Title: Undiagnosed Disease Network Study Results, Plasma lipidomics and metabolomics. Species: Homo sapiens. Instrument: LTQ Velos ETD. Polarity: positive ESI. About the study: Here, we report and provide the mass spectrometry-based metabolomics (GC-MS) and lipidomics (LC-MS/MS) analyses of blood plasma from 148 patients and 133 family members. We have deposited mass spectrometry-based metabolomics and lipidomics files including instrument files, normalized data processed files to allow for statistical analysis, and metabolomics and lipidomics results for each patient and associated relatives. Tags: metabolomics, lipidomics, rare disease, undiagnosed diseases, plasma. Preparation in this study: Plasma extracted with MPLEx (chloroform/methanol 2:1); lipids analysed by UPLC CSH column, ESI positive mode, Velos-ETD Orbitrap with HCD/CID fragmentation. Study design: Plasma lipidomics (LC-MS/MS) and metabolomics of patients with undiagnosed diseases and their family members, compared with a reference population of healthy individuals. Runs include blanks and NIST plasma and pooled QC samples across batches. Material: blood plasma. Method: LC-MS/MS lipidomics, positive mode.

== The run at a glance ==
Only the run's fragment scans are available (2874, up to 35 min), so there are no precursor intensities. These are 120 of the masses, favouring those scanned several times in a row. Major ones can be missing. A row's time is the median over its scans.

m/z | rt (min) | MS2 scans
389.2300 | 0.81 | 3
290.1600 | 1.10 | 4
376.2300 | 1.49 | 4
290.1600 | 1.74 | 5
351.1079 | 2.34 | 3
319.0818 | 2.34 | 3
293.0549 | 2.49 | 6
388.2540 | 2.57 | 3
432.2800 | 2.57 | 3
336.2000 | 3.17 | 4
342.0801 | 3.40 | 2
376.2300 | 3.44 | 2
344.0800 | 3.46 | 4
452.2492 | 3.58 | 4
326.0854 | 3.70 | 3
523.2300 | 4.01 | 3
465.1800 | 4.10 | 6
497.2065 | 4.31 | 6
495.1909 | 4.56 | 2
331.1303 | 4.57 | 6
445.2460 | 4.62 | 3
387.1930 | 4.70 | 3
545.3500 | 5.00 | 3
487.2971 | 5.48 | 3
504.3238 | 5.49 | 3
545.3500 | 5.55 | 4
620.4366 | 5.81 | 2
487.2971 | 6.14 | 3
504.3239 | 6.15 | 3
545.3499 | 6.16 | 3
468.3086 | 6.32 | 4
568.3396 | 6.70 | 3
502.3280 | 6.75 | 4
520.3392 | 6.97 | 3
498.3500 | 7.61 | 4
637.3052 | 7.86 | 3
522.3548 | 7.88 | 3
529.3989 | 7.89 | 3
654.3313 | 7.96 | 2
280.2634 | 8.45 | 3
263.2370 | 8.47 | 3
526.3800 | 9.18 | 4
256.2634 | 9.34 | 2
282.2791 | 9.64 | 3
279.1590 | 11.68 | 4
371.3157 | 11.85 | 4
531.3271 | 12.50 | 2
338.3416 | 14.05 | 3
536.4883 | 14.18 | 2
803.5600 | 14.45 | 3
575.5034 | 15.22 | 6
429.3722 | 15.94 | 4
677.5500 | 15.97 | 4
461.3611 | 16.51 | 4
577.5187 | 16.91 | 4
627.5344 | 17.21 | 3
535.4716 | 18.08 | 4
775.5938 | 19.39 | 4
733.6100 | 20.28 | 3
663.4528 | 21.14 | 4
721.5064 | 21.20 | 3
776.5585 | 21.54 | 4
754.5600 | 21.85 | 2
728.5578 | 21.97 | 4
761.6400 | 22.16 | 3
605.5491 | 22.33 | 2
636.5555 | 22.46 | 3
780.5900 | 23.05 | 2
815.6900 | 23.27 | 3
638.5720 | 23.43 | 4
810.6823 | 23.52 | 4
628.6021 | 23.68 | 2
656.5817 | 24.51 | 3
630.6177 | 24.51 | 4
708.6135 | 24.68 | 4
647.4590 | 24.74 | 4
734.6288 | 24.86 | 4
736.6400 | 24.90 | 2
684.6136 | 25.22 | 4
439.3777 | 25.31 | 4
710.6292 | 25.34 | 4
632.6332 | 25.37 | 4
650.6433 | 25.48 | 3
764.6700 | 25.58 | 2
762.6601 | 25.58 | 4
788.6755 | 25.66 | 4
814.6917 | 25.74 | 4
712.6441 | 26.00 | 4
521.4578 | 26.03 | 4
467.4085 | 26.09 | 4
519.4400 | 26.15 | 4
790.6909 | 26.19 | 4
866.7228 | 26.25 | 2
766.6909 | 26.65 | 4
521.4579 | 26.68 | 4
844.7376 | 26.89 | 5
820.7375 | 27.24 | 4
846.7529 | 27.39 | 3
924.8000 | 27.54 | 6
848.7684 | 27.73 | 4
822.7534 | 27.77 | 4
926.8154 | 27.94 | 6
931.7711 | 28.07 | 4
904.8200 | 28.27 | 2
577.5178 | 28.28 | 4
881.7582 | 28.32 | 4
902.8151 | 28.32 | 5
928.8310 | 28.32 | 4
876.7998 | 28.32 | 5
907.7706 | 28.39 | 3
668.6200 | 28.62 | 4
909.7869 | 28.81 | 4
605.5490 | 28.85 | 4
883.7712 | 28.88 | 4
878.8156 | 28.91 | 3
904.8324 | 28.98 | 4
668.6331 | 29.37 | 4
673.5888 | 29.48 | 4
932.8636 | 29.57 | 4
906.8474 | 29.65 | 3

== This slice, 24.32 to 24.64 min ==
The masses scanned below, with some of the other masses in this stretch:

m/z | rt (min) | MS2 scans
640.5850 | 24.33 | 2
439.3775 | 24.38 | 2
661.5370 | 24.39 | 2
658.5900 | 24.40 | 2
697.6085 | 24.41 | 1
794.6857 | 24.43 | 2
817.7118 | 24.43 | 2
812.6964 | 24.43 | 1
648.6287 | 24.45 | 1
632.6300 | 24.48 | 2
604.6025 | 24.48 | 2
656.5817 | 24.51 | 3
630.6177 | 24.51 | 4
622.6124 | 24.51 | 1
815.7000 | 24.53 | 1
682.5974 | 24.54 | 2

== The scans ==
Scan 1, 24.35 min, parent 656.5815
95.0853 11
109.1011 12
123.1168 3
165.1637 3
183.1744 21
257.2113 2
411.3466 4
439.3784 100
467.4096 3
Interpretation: Level 3: TG 36:0 | C39H74O6 | [M+NH4]+.
Annotated peaks: 95.0853 C7H11+; 109.1011 C8H13+; 183.1744 C12H23O+; 439.3784 C27H51O4+

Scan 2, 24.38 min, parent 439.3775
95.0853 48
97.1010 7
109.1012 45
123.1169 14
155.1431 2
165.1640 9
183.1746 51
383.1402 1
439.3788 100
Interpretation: Ion formula probably C27H51O4+. Class: Glycerolipids.
Annotated peaks: 95.0853 C7H11+; 97.1010 C7H13+; 109.1012 C8H13+; 123.1169 C9H15+; 155.1431 C10H19O+; 165.1640 C12H21+; 183.1746 C12H23O+; 439.3788 C27H51O4+ (precursor)

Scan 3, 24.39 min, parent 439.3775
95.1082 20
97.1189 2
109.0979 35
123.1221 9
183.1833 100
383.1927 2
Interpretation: Ion formula probably C27H51O4+. This scan alone may not settle the call. Much of the strong signal is not assigned to this ion.

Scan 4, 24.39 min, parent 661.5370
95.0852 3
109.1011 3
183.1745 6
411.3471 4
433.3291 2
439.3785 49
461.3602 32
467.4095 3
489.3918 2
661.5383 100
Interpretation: Ion formula probably C39H74NaO6+.
Annotated peaks: 95.0852 C7H11+; 109.1011 C8H13+; 183.1745 C12H23O+; 411.3471 C25H47O4+; 433.3291 C25H46NaO4+; 439.3785 C27H51O4+; 461.3602 C27H50NaO4+; 467.4095 C29H55O4+ (C10H19NaO2 lost); 661.5383 C39H74NaO6+ (precursor)

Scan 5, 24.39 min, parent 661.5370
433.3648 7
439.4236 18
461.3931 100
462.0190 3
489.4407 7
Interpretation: Composition C39H74NaO6+; not identified further. This scan alone may not settle the call.

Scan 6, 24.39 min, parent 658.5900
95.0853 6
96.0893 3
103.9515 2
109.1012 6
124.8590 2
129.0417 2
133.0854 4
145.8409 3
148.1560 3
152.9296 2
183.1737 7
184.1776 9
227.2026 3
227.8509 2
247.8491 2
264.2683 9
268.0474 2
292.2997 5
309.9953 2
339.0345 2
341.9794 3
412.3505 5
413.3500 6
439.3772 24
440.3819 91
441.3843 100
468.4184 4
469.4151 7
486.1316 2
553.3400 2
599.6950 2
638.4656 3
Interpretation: By mass alone: 109.1012 C8H13+, 95.0853 C7H11+.

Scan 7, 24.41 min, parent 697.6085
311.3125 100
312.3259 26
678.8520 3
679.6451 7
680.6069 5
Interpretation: Composition C41H81N2O6+; not identified further. This ion alone may not settle the call. Much of the strong signal is not assigned to this ion.

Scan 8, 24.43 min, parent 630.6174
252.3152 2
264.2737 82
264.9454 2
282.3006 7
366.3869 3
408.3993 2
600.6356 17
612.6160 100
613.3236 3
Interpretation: Ion formula probably C42H80NO2+. This scan alone may not settle the call.

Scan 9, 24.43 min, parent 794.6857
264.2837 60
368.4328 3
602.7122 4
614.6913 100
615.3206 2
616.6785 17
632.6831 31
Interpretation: Ion formula probably C48H92NO7+. This scan alone may not settle the call.

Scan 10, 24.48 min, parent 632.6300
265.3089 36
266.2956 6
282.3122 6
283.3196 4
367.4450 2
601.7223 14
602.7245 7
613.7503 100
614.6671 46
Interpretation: Likely inorganic or metal-containing ion.

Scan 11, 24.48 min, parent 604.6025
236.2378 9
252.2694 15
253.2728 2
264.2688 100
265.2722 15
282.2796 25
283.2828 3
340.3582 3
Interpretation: The fragments point to ceramide: Cer 18:1;O2/22:0, C40H79NO3, [M+H-H2O]+.
Annotated peaks: 236.2378 C16H30N+; 252.2694 C17H34N+; 264.2688 C18H34N+; 282.2796 C18H36NO+

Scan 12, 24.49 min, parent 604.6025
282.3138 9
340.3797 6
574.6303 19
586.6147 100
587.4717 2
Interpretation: Ion formula probably C40H78NO2+. This scan alone may not settle the call. Much of the strong signal is not assigned to this ion.

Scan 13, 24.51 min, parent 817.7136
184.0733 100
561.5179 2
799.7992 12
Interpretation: Fragments are those of a sphingomyelin. Mass fits SM 42:0;O2, C47H97N2O6P, as [M+H]+.
Annotated peaks: 184.0733 C5H15NO4P+

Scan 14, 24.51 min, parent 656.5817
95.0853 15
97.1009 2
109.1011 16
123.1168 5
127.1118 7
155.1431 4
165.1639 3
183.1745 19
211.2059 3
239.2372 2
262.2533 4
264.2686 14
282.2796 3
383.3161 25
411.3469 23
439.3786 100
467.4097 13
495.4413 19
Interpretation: [M+NH4]+ of TG 36:0, C39H74O6 (rule-based lipid annotation).
Annotated peaks: 95.0853 C7H11+; 109.1011 C8H13+; 123.1168 C9H15+; 127.1118 C8H15O+; 183.1745 C12H23O+; 262.2533 C18H32N+; 264.2686 C18H34N+; 383.3161 C23H43O4+; 411.3469 C25H47O4+; 439.3786 C27H51O4+; 467.4097 C29H55O4+ (C10H23NO2 lost); 495.4413 C31H59O4+ (C8H19NO2 lost)

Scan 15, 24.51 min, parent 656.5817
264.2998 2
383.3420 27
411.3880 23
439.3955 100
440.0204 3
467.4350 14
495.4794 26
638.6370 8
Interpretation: Composition C39H78NO6+; not identified further. This scan alone may not settle the call.

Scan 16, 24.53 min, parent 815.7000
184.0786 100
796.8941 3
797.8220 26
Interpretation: Composition C47H96N2O6P+; not identified further. This scan alone may not settle the call. Much of the strong signal is not assigned to this ion.

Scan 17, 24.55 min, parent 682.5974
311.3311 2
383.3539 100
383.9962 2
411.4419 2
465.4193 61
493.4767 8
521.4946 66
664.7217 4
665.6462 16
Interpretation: Ion formula probably C41H80NO6+.
Annotated peaks: 521.4946 C34H65O3+ (C7H15NO3 lost)

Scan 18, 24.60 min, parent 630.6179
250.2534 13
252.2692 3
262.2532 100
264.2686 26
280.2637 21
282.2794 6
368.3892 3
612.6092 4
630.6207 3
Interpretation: Composition C42H80NO2+; not identified further. Class: Fatty Acyls.
Annotated peaks: 250.2534 C17H32N+; 262.2532 C18H32N+; 264.2686 C18H34N+; 280.2637 C18H34NO+; 282.2794 C18H36NO+; 630.6207 C42H80NO2+ (precursor)

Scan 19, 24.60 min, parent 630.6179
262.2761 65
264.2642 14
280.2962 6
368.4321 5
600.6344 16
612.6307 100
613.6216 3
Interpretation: Likely inorganic or metal-containing ion.

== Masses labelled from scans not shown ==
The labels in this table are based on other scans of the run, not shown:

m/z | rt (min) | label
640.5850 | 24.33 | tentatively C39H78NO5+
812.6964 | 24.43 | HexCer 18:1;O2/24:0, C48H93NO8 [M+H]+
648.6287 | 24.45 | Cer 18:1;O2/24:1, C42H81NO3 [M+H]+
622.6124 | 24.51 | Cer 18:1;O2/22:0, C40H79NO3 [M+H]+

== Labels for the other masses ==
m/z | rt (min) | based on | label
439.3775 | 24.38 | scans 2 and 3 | tentatively C27H51O4+
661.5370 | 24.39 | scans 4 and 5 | tentatively C39H74NaO6+
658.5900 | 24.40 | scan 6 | unknown
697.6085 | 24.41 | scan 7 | probably C41H81N2O6+ (the spectrum may be mixed)
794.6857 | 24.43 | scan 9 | tentatively C48H92NO7+
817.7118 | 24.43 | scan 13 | SM 42:0;O2, C47H97N2O6P [M+H]+
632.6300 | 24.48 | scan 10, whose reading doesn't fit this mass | unknown
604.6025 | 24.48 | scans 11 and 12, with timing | probably [M+H-H2O]+ of the molecule that gives 622.6124 (Cer 18:1;O2/22:0)
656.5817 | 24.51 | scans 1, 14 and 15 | TG 36:0, C39H74O6 [M+NH4]+
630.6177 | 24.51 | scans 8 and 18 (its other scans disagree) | tentatively C42H80NO2+
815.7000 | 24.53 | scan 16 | probably C47H96N2O6P+ (the spectrum may be mixed)
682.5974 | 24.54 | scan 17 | tentatively C41H80NO6+

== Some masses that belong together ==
- At 24.51 min, 2 masses probably come from one molecule, Cer 18:1;O2/22:0 (C40H79NO3): 622.6124 [M+H]+ and 604.6025 [M+H-H2O]+.